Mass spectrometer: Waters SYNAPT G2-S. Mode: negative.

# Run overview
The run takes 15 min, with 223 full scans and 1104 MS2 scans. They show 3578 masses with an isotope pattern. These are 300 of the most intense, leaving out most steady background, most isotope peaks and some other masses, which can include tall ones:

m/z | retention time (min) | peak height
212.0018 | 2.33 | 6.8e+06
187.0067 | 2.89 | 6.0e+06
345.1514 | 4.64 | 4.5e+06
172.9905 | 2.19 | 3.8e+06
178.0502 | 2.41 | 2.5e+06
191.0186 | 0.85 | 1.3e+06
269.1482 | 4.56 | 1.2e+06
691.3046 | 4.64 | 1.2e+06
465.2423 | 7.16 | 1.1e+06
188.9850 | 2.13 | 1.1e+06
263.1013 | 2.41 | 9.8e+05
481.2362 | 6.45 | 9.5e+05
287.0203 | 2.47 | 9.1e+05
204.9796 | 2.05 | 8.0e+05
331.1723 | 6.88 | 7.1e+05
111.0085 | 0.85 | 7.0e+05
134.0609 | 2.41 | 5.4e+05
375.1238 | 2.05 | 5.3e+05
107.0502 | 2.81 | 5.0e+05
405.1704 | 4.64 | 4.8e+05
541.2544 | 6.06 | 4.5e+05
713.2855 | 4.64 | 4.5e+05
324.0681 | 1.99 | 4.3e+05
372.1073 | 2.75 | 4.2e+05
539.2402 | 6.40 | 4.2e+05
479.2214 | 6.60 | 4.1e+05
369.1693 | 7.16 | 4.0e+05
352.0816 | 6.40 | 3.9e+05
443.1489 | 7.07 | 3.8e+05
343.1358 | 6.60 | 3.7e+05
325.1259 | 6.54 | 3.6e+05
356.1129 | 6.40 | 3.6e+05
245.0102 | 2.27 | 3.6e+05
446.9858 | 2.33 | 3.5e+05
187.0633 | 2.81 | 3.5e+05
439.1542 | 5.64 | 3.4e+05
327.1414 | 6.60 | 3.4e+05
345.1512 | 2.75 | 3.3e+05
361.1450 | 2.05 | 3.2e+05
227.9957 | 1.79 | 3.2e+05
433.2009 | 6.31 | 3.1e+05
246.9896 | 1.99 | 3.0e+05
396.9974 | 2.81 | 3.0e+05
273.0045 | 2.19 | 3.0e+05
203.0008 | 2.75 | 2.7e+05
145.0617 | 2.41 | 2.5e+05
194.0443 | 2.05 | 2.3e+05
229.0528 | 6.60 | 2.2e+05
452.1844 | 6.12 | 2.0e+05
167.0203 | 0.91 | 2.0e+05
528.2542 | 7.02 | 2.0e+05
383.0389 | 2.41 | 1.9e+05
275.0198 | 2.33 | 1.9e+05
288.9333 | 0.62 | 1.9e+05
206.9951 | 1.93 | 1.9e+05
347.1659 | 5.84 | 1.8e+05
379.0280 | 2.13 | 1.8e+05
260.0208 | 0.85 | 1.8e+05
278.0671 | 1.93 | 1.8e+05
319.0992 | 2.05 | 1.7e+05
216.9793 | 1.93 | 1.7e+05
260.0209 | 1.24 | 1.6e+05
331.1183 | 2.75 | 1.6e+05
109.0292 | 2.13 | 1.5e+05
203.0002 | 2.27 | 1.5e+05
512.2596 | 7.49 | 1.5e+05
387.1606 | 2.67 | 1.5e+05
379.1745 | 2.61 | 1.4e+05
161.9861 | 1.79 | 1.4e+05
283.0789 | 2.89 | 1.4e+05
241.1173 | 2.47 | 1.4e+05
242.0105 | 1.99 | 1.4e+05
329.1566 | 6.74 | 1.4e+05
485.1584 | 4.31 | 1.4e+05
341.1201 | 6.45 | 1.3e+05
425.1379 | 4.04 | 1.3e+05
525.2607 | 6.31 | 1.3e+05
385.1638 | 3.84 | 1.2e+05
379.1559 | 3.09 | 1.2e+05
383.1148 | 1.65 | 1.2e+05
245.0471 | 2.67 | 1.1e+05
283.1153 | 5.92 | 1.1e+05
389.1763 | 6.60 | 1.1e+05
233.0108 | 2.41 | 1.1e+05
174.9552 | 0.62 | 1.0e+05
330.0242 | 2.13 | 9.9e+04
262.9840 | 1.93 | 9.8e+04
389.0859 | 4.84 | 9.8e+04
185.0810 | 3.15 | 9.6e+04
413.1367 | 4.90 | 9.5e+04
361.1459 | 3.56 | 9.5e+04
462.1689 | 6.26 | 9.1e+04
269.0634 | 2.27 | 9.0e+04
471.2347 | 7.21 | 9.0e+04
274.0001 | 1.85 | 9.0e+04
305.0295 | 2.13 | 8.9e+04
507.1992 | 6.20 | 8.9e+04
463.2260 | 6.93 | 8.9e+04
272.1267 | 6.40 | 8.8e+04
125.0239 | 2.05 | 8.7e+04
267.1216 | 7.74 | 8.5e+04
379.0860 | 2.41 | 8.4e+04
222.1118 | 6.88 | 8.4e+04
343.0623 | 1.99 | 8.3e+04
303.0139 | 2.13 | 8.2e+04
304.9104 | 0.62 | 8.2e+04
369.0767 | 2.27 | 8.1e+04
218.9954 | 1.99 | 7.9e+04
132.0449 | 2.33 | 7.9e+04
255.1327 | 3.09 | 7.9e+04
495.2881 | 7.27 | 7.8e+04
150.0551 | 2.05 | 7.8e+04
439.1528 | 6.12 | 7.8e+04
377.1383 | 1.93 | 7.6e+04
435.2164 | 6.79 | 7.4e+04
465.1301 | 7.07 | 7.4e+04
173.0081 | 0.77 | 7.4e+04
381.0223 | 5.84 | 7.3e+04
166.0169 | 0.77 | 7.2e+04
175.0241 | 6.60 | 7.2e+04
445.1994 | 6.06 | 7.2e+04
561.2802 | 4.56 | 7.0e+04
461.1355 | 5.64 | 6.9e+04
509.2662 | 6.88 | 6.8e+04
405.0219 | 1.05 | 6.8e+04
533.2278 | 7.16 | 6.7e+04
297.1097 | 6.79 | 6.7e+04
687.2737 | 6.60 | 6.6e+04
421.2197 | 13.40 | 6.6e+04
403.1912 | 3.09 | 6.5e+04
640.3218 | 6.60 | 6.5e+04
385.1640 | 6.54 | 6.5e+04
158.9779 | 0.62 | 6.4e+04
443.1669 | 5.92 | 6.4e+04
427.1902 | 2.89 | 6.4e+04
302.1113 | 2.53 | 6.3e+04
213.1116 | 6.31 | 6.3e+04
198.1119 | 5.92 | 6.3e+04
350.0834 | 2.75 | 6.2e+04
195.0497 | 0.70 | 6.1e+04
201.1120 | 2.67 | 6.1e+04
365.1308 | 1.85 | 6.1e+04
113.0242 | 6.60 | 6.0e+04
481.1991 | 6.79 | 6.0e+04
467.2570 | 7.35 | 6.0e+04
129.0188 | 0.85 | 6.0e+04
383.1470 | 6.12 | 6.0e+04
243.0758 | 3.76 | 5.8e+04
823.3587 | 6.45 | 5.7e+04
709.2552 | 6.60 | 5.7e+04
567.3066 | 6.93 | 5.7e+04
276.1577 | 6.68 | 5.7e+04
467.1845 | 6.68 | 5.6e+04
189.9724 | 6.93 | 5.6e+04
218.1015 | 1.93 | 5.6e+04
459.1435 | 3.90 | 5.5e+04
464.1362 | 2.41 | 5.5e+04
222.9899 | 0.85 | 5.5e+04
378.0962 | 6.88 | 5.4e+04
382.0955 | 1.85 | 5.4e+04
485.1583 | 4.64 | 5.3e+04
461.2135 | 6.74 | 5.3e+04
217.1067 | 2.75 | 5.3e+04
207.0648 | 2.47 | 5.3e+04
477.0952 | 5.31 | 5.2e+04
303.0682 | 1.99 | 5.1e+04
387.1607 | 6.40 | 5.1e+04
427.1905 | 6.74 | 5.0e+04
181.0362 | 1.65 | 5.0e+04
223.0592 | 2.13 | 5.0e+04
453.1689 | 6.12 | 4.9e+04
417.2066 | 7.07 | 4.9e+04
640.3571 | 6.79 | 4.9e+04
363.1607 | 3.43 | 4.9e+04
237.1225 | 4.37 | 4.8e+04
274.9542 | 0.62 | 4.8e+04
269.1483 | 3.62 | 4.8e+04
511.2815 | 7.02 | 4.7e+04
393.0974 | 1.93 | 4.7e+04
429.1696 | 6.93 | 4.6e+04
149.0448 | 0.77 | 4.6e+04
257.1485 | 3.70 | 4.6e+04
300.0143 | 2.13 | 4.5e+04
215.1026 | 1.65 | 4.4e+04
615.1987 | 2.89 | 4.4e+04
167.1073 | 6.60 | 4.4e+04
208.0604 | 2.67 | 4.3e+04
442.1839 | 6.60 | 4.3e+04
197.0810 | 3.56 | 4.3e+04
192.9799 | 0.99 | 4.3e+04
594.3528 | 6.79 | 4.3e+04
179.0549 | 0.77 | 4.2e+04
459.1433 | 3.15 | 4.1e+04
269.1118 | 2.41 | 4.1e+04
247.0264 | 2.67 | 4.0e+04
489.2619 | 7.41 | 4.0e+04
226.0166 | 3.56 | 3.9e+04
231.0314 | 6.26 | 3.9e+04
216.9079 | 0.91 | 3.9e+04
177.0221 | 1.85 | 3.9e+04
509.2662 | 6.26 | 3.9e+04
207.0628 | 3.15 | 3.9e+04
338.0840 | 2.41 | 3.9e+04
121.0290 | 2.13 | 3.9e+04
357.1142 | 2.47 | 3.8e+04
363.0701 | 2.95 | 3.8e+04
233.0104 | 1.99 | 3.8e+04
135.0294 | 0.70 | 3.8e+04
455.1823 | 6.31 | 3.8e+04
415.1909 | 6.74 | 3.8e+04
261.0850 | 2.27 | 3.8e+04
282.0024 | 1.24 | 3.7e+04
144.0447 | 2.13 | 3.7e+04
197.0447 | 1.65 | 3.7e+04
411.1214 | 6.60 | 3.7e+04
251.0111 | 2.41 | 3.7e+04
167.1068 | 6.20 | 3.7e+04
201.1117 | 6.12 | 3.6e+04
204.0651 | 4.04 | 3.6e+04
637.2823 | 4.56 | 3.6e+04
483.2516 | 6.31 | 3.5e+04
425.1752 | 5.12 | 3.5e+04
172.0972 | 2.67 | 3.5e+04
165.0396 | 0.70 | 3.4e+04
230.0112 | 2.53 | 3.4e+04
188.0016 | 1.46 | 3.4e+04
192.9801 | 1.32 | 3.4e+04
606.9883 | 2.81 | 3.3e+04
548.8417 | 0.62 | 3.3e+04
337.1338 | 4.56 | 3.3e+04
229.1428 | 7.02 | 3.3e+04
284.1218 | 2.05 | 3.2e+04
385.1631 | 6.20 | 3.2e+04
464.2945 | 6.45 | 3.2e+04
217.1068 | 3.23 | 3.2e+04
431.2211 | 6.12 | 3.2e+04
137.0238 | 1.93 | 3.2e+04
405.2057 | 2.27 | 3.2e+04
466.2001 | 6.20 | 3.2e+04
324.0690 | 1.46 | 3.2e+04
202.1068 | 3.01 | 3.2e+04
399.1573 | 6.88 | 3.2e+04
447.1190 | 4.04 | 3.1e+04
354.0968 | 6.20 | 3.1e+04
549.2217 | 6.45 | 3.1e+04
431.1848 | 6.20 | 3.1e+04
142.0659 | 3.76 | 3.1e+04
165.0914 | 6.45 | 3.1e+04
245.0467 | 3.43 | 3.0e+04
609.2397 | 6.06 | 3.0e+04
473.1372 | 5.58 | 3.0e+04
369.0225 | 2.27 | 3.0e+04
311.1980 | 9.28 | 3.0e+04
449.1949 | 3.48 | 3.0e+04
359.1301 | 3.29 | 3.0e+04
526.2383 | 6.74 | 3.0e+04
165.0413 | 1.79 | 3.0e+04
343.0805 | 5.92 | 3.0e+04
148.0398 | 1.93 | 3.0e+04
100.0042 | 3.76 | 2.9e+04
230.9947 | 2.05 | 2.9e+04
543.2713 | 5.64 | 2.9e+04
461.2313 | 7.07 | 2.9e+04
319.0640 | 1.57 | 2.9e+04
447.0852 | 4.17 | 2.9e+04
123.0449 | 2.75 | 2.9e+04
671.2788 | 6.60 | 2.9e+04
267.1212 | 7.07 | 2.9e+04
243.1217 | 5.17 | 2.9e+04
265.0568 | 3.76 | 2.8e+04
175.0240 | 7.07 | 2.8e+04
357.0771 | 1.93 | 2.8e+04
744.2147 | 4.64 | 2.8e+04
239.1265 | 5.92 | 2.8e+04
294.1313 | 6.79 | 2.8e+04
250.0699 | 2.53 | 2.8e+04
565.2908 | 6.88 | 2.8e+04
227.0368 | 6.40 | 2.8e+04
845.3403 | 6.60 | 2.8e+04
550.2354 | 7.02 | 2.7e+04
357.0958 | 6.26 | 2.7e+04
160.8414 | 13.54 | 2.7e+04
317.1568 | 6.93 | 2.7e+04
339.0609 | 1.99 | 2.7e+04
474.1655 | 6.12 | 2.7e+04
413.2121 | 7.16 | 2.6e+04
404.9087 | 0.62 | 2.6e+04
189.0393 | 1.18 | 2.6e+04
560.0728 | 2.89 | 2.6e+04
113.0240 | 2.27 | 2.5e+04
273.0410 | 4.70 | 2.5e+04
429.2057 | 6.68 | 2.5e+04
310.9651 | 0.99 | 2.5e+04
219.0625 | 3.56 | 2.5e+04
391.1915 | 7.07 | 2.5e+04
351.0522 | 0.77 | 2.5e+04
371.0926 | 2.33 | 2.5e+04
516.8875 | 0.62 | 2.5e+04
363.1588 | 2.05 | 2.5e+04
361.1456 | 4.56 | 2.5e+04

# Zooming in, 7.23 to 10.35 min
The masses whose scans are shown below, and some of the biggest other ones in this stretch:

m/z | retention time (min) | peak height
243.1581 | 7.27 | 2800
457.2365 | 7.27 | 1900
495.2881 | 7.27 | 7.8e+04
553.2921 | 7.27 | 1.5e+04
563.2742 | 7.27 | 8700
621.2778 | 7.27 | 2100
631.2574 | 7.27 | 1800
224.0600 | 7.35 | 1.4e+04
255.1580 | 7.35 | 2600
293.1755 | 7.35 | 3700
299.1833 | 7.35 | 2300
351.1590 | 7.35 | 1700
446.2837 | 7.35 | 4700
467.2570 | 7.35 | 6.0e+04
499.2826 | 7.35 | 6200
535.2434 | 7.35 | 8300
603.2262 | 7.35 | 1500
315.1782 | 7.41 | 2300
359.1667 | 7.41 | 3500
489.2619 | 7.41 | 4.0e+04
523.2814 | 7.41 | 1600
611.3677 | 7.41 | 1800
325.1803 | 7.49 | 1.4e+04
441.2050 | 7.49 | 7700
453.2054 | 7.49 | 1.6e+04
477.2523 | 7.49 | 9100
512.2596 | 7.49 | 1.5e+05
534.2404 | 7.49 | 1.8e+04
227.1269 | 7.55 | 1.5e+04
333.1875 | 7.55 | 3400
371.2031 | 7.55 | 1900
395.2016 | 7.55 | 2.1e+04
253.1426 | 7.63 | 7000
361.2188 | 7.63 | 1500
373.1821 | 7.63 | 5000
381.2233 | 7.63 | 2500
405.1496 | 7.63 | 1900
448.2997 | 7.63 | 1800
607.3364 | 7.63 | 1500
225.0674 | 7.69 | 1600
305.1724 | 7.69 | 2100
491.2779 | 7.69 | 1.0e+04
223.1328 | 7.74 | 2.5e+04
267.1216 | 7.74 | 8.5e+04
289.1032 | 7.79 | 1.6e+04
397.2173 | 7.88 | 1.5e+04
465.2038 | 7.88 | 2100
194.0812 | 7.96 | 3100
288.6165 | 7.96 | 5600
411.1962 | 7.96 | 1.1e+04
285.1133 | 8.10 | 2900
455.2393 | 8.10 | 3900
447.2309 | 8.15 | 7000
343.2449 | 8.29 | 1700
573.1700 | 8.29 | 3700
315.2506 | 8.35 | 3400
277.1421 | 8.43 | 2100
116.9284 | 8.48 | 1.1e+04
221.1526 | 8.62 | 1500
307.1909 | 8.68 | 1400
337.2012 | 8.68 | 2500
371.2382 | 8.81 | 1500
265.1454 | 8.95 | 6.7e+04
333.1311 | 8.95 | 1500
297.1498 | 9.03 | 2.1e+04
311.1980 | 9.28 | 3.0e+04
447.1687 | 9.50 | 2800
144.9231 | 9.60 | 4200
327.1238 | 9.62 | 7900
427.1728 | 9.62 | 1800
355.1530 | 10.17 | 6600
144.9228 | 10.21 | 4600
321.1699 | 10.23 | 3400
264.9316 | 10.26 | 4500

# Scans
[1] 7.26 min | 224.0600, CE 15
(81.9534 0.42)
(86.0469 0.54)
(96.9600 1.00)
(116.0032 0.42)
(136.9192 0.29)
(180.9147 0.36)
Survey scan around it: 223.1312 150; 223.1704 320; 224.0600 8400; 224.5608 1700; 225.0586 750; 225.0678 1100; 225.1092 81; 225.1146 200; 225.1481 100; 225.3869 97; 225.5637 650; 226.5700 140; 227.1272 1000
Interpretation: Likely multiply charged ion. Another ion of the same compound would help confirm this.

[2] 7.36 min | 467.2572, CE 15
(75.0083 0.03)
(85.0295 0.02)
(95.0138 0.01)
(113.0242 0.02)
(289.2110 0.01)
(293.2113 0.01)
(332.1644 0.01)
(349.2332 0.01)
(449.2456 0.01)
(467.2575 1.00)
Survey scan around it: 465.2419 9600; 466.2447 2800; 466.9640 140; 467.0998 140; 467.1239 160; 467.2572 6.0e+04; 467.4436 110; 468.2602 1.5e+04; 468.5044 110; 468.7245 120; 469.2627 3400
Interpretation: Precursor loses H2O to 449.2456.

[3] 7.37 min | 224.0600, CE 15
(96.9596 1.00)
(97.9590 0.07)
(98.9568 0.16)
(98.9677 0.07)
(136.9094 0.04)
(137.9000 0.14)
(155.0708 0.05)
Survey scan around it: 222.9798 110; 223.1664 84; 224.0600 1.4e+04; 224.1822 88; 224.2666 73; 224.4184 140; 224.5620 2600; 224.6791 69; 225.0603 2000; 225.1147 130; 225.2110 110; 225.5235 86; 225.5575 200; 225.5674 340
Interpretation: Likely multiply charged ion. Another ion of the same compound would help confirm this.

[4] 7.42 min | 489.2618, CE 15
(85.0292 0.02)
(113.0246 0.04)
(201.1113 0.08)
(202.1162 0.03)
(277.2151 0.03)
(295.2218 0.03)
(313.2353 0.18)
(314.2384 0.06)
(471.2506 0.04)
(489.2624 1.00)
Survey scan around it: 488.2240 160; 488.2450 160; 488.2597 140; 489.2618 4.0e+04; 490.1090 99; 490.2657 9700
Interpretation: Precursor loses H2O to 471.2506.

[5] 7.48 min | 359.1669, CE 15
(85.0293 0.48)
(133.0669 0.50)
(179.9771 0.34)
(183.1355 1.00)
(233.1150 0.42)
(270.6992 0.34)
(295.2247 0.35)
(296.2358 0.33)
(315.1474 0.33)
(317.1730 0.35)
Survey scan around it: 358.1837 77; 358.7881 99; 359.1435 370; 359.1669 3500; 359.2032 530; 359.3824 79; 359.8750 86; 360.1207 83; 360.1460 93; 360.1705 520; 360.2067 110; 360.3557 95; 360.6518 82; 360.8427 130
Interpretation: Precursor loses C6H8O6 to 183.1355.

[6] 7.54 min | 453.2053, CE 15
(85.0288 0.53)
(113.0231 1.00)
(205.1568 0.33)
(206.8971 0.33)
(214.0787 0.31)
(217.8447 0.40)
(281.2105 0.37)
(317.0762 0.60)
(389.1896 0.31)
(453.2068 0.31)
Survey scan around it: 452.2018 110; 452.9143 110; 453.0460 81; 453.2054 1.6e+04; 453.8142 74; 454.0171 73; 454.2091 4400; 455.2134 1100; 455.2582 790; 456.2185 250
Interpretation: Precursor loses CH2O2 + H2O to 389.1896.

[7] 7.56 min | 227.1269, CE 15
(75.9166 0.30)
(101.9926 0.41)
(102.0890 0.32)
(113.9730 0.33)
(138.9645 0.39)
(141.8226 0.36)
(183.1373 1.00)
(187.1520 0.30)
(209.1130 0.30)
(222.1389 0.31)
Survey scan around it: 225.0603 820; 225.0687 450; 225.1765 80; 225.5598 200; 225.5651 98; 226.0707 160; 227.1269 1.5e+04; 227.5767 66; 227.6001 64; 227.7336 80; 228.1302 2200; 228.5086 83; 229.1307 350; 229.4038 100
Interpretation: The ion is C12H19O4-. This scan alone may not settle the call. Much of the strong signal is not assigned to this ion.

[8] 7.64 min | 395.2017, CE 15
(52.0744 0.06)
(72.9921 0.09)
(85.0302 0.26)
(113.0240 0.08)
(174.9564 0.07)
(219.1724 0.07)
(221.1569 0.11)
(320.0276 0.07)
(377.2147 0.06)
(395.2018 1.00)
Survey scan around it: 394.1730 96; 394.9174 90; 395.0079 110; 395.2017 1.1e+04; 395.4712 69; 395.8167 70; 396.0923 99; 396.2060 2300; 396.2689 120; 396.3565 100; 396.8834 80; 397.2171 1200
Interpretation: Precursor loses C6H8O6 to 219.1724. Formula candidates: C20H31N2O4S-, score 0.13.

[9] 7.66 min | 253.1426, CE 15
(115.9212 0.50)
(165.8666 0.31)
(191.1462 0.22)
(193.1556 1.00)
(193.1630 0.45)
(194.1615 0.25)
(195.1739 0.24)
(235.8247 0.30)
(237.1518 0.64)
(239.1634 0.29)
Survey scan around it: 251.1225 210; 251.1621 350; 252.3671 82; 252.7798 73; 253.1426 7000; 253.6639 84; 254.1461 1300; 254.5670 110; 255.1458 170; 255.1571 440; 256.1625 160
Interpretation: The ion is C14H21O4-. This scan alone may not settle the call. Much of the strong signal is not assigned to this ion.

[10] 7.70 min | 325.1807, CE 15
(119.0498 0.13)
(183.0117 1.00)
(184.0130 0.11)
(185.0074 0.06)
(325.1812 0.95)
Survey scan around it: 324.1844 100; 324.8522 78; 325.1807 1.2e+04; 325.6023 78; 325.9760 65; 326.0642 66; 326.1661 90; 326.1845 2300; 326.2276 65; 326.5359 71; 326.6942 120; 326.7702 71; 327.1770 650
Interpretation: Likely iron adduct ion: FeC12H33N2O4-.

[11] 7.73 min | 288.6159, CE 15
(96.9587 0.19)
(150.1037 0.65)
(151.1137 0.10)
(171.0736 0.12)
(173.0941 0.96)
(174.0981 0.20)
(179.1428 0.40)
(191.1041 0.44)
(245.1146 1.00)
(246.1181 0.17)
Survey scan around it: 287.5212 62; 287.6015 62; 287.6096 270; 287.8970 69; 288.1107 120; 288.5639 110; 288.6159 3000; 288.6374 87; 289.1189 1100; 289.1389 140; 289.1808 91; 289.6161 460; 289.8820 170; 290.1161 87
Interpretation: Not annotated.

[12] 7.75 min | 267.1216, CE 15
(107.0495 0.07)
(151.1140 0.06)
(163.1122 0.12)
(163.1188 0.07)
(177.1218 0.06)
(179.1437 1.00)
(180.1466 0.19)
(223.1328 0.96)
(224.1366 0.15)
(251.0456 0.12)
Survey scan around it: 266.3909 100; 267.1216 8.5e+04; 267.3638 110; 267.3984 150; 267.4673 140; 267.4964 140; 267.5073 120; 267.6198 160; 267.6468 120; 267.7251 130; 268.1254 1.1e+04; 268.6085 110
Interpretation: Ion C14H19O5-, likely [M-H]- of C14H20O5; structure open. This scan alone may not settle the call.
Peak assignments:
  107.0495: C7H7O- loss of C7H12O4
  151.1140: C10H15O- loss of C4H4O4
  163.1122: C11H15O- loss of C3H4O4
  179.1437: C12H19O- loss of C2O4
  223.1328: C13H19O3- loss of CO2
Structure candidates for C14H20O5 [M-H]-, most likely first:
  CCCCCc1oc(CCC(=O)O)c(C(=O)O)c1C (31%)
  2-(1-carboxyethyl)-4-methyl-5-pentylfuran-3-carboxylic acid, CCCCCc1oc(C(C)C(=O)O)c(C(=O)O)c1C (3%)
  something else (66%)

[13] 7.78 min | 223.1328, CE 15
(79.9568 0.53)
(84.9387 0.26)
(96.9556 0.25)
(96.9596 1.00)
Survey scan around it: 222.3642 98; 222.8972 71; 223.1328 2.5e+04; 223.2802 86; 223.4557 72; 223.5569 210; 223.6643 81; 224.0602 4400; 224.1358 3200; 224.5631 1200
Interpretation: Comes out with scan 12, which has this ion among its fragments, so it may be a piece broken off in the ion source. From this scan alone: The ion is C13H19O3-. This scan alone may not settle the call. Much of the strong signal is not assigned to this ion.

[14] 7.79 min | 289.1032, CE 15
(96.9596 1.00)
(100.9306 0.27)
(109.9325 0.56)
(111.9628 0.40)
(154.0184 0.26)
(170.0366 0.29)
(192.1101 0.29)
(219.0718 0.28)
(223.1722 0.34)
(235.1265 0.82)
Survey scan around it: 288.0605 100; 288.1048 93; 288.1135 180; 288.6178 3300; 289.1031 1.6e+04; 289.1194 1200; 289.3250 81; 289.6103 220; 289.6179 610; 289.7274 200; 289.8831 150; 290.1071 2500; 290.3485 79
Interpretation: Best ion formula, uncertain: C14H18NaO5-. Another ion of the same compound would help confirm this. Much of the strong signal is not assigned to this ion.

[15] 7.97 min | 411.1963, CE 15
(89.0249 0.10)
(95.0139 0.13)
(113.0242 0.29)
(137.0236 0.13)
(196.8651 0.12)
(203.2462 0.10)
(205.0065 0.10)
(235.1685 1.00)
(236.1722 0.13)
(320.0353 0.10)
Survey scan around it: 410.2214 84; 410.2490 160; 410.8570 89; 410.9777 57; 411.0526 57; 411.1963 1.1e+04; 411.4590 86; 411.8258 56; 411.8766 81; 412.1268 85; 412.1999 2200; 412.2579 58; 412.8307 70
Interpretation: Unknown.

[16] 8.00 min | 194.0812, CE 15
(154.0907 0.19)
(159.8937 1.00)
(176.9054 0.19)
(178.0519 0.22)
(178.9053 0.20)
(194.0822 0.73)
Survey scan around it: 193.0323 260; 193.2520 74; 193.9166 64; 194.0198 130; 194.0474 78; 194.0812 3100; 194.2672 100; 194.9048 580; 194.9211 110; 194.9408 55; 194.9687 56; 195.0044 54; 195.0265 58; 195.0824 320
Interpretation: The ion is C10H12NO3-. This scan alone may not settle the call. Much of the strong signal is not assigned to this ion.

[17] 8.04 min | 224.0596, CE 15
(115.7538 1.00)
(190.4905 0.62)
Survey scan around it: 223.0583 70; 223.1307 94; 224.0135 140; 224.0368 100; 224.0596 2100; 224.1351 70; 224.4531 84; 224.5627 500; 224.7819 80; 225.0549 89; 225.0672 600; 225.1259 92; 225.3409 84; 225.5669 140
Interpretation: Best ion formula, uncertain: C7H14NO5S-. This scan alone may not settle the call. Much of the strong signal is not assigned to this ion.

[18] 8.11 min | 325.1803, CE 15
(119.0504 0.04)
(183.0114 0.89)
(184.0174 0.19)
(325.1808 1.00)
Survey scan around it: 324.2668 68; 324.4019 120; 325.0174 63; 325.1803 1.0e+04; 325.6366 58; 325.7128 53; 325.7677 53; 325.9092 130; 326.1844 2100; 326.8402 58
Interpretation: Likely iron adduct ion: FeC12H33N2O4-.

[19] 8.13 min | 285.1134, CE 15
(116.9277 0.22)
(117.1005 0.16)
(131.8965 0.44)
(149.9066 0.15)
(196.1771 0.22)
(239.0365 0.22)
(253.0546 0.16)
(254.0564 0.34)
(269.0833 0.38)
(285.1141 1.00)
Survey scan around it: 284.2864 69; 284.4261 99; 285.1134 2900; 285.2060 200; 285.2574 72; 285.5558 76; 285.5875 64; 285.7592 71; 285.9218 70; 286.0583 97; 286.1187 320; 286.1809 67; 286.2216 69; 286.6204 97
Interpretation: Best ion formula, uncertain: C17H17O4-. This scan alone may not settle the call. Much of the strong signal is not assigned to this ion.

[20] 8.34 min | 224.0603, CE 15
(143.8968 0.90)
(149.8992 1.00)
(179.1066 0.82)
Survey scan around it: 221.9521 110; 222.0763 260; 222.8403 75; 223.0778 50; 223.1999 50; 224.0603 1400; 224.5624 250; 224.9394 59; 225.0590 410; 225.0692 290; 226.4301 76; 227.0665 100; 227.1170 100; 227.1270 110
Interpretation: Likely inorganic or metal-containing ion. This scan alone may not settle the call.

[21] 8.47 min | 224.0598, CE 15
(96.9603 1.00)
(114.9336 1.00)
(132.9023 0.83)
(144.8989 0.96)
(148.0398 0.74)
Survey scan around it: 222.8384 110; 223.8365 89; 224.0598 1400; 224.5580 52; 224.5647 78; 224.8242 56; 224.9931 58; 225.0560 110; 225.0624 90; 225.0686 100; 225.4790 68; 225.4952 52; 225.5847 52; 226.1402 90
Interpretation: Likely inorganic or metal-containing ion. This scan alone may not settle the call.

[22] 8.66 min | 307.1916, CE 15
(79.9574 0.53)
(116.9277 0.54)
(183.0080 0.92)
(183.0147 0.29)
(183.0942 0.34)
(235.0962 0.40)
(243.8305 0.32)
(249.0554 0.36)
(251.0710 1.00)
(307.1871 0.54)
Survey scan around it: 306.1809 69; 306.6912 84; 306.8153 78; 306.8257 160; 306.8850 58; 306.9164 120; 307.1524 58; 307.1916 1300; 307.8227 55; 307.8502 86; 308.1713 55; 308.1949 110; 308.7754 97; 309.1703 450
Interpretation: Best ion formula, uncertain: C18H27O4-. This scan alone may not settle the call. Much of the strong signal is not assigned to this ion. The spectrum may be mixed.

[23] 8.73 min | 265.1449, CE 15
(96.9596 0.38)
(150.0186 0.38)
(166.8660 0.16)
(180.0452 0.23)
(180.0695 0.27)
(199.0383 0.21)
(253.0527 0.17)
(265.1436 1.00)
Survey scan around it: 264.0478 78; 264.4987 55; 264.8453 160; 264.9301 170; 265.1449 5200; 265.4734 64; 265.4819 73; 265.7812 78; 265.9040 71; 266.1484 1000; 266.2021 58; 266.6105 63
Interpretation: The ion is C15H21O4-. This scan alone may not settle the call. Much of the strong signal is not assigned to this ion.

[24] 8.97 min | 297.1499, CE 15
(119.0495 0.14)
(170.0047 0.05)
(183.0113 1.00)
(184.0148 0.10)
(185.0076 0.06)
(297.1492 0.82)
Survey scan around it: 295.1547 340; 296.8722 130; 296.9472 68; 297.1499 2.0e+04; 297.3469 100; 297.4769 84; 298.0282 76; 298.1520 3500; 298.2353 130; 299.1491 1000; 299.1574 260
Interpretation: Formula candidates: C16H22FO4-, score 0.69. Top candidate: [M-H]- of C16H23FO4. Assuming C16H22FO4-: assigned ions: 183.0113 C8H4FO4-, 119.0495 C8H7O-.

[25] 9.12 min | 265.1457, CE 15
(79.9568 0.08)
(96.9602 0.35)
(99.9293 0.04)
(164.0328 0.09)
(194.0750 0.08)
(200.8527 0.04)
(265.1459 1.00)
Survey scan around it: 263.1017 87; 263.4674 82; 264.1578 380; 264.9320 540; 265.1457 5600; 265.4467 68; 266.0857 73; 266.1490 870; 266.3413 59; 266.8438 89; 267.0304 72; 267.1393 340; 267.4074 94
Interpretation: [M-H]- of C12H26O4S; probably Dodecyl sulfate, CCCCCCCCCCCCOS(=O)(=O)O or a near isomer. Class: Organic sulfuric acids and derivatives. This scan alone may not settle the call.
Peak assignments:
  96.9602: HO4S- loss of C12H24
  265.1459: C12H25O4S- precursor

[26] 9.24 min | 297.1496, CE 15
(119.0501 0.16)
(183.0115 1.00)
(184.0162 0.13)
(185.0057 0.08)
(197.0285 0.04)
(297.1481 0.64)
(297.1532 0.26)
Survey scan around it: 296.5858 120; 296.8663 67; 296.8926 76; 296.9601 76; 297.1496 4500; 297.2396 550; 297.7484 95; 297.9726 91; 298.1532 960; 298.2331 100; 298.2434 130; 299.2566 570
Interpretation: Best ion formula, uncertain: C19H21O3-. This scan alone may not settle the call.

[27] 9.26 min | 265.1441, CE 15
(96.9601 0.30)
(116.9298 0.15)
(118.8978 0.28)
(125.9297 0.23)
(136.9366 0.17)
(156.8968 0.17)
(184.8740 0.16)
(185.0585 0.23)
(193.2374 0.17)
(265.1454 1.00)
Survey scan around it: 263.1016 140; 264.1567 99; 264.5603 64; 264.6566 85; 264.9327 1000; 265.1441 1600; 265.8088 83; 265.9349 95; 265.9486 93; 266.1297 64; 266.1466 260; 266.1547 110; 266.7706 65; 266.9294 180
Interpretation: Best ion formula, uncertain: C15H21O4-. This scan alone may not settle the call. Much of the strong signal is not assigned to this ion. The spectrum may be mixed.

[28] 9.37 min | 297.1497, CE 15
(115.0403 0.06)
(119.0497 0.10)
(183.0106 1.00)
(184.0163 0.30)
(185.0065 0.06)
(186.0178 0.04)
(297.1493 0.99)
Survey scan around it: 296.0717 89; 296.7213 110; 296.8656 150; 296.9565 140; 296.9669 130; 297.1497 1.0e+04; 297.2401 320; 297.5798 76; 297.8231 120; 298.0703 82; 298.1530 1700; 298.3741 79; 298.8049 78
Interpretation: Best ion formula, uncertain: C19H21O3-. This scan alone may not settle the call.
Peak assignments:
  115.0403: C5H7O3- loss of C14H14
  119.0497: C8H7O- loss of C11H14O2
  297.1493: C19H21O3- precursor

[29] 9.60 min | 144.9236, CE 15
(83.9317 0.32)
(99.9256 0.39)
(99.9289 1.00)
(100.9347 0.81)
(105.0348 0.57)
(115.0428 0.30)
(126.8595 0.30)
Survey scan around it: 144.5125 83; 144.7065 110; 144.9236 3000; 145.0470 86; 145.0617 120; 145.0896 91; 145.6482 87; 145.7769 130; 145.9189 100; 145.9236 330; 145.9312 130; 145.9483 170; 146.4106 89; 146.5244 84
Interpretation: Likely metal adduct ion. This scan alone may not settle the call. The spectrum may be mixed.

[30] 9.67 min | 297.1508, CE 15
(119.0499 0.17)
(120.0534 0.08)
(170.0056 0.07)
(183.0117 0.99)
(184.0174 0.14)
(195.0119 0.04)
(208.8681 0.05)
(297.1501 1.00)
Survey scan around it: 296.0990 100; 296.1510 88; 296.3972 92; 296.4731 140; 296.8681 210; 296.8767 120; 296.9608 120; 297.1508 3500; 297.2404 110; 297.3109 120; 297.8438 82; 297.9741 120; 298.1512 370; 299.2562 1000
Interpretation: Formula candidates: C16H25O3S-, score 0.10. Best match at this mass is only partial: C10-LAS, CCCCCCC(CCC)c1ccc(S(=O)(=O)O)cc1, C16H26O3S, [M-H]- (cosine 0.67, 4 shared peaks).

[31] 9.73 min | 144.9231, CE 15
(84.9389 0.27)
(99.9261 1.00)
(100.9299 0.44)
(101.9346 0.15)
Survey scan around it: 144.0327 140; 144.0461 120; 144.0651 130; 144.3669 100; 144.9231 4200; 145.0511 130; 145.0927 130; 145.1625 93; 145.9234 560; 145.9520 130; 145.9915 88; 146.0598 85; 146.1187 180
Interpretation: Likely inorganic or metal-containing ion. This scan alone may not settle the call.

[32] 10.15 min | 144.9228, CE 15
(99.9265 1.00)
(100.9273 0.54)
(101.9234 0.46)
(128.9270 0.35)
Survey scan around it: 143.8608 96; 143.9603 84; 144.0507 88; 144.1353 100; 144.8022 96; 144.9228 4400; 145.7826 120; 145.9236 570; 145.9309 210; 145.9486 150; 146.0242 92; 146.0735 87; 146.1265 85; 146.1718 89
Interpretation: Likely inorganic or metal-containing ion. This scan alone may not settle the call.

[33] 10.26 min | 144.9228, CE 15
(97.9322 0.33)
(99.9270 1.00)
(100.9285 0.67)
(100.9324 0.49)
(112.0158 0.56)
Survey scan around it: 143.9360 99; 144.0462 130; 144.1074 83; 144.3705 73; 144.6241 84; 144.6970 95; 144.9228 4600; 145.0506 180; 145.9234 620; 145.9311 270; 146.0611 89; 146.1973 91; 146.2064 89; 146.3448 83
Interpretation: Likely inorganic or metal-containing ion. This scan alone may not settle the call.

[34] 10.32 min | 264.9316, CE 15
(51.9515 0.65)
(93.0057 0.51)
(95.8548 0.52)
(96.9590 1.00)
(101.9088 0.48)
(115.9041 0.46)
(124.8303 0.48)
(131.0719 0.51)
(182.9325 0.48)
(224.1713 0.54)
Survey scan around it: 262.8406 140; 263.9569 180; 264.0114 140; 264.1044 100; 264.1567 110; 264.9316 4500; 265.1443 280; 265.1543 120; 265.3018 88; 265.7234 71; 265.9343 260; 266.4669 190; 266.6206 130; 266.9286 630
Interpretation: Unassigned.

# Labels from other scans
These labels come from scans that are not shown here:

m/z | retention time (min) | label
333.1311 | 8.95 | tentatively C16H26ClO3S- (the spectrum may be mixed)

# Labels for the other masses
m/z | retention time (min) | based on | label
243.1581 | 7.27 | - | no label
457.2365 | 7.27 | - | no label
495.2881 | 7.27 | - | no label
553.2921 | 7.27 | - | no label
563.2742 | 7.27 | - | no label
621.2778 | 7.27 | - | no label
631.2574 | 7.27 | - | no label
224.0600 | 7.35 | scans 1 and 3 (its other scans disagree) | probably a multiply charged ion
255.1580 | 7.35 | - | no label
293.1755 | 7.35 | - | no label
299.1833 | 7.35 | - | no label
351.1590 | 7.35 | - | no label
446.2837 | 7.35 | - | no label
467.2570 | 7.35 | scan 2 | no label
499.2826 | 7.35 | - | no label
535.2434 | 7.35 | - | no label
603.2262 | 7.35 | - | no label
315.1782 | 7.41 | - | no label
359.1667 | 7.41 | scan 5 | no label
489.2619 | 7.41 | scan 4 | no label
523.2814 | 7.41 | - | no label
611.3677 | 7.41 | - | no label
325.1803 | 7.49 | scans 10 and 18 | probably an iron adduct ion
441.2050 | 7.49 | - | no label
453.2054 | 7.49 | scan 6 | no label
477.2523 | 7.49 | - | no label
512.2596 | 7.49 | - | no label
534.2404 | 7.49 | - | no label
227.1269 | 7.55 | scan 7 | probably C12H19O4- (the spectrum may be mixed)
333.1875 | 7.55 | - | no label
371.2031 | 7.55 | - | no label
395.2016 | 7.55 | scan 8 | no label
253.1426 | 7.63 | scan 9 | probably C14H21O4- (the spectrum may be mixed)
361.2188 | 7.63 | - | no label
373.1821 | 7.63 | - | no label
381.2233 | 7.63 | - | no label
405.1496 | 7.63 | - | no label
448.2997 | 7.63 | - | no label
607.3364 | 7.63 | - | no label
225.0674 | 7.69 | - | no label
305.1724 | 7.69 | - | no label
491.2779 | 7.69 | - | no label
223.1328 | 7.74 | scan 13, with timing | C13H19O3-, probably an in-source fragment of the molecule that gives 267.1216 (C14H20O5)
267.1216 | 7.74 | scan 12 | probably C14H20O5 [M-H]-
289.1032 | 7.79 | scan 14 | tentatively C14H18NaO5- (the spectrum may be mixed)
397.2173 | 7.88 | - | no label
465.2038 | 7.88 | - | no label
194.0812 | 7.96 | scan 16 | probably C10H12NO3- (the spectrum may be mixed)
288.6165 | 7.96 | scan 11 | no label
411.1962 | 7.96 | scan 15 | no label
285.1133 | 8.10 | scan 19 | tentatively C17H17O4- (the spectrum may be mixed)
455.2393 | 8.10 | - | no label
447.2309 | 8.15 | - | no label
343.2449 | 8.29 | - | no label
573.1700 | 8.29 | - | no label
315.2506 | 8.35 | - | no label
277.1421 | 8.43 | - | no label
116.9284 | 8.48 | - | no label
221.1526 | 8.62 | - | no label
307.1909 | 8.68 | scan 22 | tentatively C18H27O4- (the spectrum may be mixed)
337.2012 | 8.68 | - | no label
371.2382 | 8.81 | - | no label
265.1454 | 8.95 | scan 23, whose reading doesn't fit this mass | no label
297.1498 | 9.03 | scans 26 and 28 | tentatively C19H21O3-
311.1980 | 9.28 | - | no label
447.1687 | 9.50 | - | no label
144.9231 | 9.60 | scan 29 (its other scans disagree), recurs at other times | probably a metal adduct ion (perhaps background, or a peak's tail)
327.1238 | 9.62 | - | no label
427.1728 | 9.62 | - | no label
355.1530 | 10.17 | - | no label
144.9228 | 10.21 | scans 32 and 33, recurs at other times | probably an inorganic or metal-containing ion (perhaps background, or a peak's tail)
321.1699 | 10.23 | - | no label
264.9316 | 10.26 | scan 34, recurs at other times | no label (perhaps background, or a peak's tail)

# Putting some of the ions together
- At 7.74 min, 2 masses probably come from one molecule, C14H20O5: 267.1216 [M-H]- and 223.1328 fragment.